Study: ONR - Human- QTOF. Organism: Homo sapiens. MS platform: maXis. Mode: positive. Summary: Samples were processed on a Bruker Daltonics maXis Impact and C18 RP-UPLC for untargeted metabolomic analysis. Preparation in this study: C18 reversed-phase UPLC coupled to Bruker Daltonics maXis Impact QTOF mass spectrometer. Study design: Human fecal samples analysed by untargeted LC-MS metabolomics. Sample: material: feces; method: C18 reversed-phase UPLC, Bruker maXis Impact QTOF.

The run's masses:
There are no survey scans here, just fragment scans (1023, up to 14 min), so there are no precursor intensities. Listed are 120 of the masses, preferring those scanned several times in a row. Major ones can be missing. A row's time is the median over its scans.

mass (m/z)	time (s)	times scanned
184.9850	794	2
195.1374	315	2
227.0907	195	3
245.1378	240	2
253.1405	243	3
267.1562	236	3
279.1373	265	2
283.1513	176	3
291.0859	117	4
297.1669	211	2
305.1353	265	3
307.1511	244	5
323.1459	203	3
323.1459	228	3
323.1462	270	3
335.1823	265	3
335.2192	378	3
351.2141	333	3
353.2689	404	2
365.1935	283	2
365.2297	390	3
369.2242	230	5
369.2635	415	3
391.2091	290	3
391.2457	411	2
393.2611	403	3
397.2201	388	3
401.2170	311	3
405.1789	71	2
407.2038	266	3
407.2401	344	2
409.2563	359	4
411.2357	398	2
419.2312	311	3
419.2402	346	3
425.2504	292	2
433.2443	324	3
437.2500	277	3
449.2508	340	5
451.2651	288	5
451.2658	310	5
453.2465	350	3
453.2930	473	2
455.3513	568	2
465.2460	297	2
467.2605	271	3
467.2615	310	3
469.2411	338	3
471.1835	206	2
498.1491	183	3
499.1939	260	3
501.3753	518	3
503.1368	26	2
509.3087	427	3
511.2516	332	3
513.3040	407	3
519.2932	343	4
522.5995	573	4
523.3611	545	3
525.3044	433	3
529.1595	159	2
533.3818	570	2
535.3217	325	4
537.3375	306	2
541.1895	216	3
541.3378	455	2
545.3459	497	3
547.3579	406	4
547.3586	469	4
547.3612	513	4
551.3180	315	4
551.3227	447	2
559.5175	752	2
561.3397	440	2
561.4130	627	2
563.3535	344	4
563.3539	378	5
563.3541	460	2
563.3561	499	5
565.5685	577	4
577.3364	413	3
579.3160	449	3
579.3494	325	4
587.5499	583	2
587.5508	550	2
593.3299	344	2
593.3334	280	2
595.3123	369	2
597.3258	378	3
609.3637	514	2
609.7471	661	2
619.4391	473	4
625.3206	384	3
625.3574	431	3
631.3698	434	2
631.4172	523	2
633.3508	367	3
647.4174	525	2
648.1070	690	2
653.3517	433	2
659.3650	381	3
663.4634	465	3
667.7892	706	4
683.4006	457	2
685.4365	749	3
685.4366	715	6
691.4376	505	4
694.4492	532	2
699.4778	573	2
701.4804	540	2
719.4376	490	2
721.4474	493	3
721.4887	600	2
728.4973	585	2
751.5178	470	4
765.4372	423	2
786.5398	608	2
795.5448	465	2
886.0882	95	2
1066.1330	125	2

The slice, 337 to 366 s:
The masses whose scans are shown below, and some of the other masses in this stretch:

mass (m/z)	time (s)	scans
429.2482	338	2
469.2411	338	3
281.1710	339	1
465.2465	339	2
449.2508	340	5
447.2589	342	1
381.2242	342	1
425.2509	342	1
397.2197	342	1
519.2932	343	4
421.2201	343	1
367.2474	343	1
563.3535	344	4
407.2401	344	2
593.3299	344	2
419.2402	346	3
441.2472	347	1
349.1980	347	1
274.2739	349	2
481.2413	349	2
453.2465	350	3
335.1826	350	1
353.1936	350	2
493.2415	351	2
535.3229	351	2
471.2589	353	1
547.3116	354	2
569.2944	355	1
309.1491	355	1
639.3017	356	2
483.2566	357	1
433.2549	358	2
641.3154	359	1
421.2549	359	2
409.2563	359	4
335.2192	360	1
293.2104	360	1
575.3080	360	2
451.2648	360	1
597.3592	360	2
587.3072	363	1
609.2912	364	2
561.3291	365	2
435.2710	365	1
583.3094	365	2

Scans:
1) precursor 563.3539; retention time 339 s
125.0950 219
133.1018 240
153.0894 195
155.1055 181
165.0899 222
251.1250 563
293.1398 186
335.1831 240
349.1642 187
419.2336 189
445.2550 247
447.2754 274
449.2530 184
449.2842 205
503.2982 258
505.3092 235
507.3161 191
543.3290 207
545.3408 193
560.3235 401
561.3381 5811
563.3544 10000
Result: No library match. No confident formula.

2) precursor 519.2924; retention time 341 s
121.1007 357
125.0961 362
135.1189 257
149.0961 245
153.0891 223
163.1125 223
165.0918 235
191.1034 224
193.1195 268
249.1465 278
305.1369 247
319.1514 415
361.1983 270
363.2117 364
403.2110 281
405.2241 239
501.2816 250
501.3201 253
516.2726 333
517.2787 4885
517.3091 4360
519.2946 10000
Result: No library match. No confident formula. Fragments with one fitting formula: 149.0961 C10H13O+, 125.0961 C8H13O+, 121.1007 C9H13+.

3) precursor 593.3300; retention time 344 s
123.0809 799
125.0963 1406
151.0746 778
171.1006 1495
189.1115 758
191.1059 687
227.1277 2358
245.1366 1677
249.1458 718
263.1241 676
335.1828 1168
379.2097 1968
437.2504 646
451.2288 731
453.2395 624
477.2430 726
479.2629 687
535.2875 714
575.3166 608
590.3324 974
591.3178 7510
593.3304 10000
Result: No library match. No confident formula. Fragments with one fitting formula: 125.0963 C8H13O+, 123.0809 C8H11O+.

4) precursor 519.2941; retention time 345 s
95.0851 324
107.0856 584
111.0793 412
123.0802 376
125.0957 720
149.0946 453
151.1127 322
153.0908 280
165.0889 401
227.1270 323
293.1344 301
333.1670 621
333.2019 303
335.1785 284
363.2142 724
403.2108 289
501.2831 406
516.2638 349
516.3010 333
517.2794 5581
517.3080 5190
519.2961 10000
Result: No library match. No confident formula. Fragments with one fitting formula: 125.0957 C8H13O+, 123.0802 C8H11O+, 107.0856 C8H11+, 95.0851 C7H11+.

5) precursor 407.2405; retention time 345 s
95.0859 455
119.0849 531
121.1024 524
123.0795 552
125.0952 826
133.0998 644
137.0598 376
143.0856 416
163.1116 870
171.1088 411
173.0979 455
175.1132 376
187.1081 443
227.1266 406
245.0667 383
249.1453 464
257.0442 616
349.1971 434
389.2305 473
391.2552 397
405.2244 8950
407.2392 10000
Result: Ion formula probably C21H36NaO6+.

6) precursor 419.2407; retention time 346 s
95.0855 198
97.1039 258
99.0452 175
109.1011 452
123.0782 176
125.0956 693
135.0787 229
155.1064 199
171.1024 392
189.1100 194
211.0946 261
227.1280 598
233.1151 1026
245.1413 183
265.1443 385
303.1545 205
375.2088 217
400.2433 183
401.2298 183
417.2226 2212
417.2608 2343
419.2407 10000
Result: Ion formula probably C22H36NaO6+. This scan alone may not settle the call.

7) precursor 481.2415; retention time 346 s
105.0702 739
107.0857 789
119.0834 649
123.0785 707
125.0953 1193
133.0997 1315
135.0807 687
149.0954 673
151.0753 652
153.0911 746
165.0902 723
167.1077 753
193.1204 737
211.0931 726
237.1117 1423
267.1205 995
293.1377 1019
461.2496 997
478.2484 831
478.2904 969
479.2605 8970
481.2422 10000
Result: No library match. No confident formula. Fragments with one fitting formula: 153.0911 C9H13O2+, 135.0807 C9H11O+, 107.0857 C8H11+, 105.0702 C8H9+.

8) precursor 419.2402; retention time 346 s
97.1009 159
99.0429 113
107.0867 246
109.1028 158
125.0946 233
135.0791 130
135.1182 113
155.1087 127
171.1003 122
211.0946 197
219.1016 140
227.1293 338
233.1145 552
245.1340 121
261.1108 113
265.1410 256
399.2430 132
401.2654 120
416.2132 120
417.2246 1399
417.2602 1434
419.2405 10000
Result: Ion formula probably C22H36NaO6+. This scan alone may not settle the call.

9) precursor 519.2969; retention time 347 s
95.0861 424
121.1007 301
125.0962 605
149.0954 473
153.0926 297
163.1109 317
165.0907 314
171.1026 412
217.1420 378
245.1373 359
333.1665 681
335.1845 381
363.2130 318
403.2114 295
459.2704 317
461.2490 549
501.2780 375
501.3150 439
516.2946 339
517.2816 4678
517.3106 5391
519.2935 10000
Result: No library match. No confident formula. Fragments with one fitting formula: 125.0962 C8H13O+, 121.1007 C9H13+, 95.0861 C7H11+.

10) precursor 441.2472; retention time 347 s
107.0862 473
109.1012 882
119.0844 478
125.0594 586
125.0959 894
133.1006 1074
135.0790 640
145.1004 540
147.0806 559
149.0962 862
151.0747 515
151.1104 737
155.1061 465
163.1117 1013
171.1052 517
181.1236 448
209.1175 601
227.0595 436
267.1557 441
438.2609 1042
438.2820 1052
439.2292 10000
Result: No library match. No confident formula. Fragments with one fitting formula: 163.1117 C11H15O+, 149.0962 C10H13O+, 145.1004 C11H13+, 133.1006 C10H13+, 125.0959 C8H13O+, 125.0594 C7H9O2+, 109.1012 C8H13+.

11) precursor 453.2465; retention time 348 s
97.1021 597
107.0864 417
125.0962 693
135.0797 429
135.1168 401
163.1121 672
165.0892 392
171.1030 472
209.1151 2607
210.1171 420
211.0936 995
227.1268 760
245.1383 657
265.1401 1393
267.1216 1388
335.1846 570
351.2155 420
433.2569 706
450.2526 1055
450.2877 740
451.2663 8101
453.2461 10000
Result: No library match. No confident formula. Fragments with one fitting formula: 163.1121 C11H15O+, 125.0962 C8H13O+.

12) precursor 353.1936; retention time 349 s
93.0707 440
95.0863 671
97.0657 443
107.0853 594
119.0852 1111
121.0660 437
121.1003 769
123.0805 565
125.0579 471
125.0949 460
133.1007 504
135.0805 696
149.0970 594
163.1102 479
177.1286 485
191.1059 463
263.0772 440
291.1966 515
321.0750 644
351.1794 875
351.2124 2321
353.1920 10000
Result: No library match. No confident formula. Fragments with one fitting formula: 135.0805 C9H11O+, 133.1007 C10H13+, 123.0805 C8H11O+, 121.1003 C9H13+, 119.0852 C9H11+, 107.0853 C8H11+.

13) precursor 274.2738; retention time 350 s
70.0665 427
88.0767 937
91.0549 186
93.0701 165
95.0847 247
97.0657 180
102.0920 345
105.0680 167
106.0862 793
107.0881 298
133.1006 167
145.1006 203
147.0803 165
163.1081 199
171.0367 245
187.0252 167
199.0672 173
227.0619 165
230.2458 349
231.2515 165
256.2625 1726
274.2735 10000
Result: Tentatively Lauryldiethanolamine, CCCCCCCCCCCCN(CCO)CCO or a related isomer (C16H35NO2, [M+H]+).
Peaks:
  93.0701 C7H9+
  95.0847 C7H11+
  102.0920 C5H12NO+
  106.0862 C4H12NO2+
  256.2625 C16H34NO+ (loss of H2O)
  274.2735 C16H36NO2+ precursor

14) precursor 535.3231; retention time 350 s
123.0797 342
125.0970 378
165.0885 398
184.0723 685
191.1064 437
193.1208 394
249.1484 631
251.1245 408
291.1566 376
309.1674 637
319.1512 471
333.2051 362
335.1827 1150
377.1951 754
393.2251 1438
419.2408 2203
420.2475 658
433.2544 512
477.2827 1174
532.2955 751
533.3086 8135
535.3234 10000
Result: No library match. Candidate ion formulas, none certain: C28H48NaO8+ 0.21.

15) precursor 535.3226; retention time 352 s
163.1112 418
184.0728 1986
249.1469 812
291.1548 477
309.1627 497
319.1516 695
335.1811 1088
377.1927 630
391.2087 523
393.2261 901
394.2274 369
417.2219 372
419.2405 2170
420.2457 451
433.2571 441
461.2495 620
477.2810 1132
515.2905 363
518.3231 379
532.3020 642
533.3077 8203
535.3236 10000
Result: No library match. Candidate ion formulas, none certain: C28H48NaO8+ 0.17.

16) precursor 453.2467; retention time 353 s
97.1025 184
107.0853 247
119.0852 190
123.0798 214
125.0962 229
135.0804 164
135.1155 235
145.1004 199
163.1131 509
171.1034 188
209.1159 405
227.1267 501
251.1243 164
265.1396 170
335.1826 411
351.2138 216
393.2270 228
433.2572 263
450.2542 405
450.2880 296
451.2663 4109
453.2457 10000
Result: Ion formula probably C24H37O8+. Another ion of the same compound would help confirm this.

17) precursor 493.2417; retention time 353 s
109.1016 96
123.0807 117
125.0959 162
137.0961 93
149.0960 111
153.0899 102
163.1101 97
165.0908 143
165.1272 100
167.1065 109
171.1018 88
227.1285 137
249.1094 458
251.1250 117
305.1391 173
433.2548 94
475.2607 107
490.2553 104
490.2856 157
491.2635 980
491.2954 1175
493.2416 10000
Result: Ion formula probably C24H38NaO9+. Another ion of the same compound would help confirm this.

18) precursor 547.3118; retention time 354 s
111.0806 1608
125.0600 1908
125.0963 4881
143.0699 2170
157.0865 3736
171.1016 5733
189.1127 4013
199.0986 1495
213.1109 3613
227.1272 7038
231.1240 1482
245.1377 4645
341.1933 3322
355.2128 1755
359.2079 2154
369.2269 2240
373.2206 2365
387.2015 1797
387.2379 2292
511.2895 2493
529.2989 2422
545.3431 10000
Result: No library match. No confident formula. Precursor loses H2O to 529.2989, 2 H2O to 511.2895. Fragments with one fitting formula: 171.1016 C9H15O3+, 143.0699 C7H11O3+, 125.0963 C8H13O+, 125.0600 C7H9O2+, 111.0806 C7H11O+.

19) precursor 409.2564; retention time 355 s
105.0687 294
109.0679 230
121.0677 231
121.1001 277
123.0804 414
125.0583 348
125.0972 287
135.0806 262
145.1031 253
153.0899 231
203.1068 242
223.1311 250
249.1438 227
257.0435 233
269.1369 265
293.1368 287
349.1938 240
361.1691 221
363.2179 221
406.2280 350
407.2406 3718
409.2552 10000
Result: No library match. No confident formula. Fragments with one fitting formula: 135.0806 C9H11O+, 123.0804 C8H11O+.

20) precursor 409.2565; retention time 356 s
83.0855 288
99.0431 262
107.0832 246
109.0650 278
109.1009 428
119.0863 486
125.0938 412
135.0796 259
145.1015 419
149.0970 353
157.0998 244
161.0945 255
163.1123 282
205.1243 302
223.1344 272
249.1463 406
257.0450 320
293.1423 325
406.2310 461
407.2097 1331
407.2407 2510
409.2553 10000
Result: Ion formula probably C23H37O6+. This scan alone may not settle the call.

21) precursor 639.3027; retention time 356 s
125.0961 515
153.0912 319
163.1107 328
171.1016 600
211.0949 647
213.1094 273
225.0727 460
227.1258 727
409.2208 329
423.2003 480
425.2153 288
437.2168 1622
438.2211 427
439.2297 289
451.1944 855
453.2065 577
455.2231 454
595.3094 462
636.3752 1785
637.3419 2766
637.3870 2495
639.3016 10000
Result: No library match. No confident formula. Fragments with one fitting formula: 171.1016 C9H15O3+, 153.0912 C9H13O2+, 125.0961 C8H13O+.

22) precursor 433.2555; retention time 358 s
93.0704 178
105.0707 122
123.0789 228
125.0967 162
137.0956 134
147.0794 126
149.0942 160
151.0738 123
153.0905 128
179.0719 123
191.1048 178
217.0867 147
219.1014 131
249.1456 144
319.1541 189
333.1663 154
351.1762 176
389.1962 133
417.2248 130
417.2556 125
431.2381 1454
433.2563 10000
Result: Ion formula probably C23H38NaO6+. This scan alone may not settle the call.

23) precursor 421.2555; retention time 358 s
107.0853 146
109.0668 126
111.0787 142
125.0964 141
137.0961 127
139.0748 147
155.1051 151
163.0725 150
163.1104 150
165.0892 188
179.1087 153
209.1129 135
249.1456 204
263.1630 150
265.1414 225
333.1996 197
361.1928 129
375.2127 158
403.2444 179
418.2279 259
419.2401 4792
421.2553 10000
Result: C22H38NaO6+; most likely C22H38O6 as [M+Na]+. No structure assigned.

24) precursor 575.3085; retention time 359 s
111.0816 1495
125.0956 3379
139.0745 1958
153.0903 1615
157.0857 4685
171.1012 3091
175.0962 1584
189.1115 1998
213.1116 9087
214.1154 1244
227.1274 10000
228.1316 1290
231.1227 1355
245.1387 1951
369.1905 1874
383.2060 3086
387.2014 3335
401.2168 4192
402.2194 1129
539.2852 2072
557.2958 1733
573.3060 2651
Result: Ion formula probably C28H47O12+.
Peaks:
  125.0956 C8H13O+
  139.0745 C8H11O2+
  153.0903 C9H13O2+
  157.0857 C8H13O3+
  171.1012 C9H15O3+
  175.0962 C8H15O4+
  189.1115 C9H17O4+
  213.1116 C11H17O4+
  227.1274 C12H19O4+
  231.1227 C11H19O5+
  245.1387 C12H21O5+
  369.1905 C19H29O7+
  383.2060 C20H31O7+
  387.2014 C19H31O8+
  401.2168 C20H33O8+
  539.2852 C28H43O10+ (loss of 2 H2O)
  557.2958 C28H45O11+ (loss of H2O)

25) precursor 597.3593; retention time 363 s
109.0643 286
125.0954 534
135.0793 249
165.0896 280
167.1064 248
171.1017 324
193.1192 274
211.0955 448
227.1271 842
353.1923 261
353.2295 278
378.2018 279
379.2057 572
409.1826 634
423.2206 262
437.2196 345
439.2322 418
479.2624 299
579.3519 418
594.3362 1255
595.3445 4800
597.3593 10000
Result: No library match. No confident formula. Fragments with one fitting formula: 171.1017 C9H15O3+.

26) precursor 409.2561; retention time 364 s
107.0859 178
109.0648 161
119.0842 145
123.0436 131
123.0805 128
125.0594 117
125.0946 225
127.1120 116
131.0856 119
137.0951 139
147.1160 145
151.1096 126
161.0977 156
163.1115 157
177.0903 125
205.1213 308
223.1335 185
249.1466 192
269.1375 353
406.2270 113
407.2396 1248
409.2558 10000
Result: Ion formula probably C23H37O6+. This scan alone may not settle the call.

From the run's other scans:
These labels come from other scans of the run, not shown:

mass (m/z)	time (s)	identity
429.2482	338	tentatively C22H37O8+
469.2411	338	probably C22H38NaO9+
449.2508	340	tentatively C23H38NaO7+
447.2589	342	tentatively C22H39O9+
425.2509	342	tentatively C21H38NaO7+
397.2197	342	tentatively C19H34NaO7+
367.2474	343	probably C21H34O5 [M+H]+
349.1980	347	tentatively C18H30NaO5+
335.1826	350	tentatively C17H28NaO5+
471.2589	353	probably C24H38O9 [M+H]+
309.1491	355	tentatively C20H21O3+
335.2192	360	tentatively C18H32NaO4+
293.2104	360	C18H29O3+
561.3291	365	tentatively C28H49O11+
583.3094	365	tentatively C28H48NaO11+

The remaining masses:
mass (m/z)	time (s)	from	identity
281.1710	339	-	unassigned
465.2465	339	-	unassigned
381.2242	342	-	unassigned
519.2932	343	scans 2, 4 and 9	unassigned
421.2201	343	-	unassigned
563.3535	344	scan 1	unassigned
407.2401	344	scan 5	tentatively C21H36NaO6+
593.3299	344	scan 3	unassigned
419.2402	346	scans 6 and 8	tentatively C22H36NaO6+
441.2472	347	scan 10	unassigned
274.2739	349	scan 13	tentatively Lauryldiethanolamine or an isomer, C16H35NO2 [M+H]+, usually a lab contaminant
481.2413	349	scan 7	unassigned
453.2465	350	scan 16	tentatively C24H37O8+
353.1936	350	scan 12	unassigned
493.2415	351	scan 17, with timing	probably [M+Na]+ of the molecule that gives 471.2589 (C24H38O9)
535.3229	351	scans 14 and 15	unassigned
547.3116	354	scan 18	unassigned
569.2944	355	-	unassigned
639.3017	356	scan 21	unassigned
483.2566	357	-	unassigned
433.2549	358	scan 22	tentatively C23H38NaO6+
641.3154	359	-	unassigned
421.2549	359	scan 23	probably C22H38O6 [M+Na]+
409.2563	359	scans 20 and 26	tentatively C23H37O6+
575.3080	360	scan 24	tentatively C28H47O12+
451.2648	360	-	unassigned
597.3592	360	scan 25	unassigned
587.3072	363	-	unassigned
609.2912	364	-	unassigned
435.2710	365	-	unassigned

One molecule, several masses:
- At 353 s, 2 masses probably come from one molecule, C24H38O9: 471.2589 [M+H]+ and 493.2415 [M+Na]+.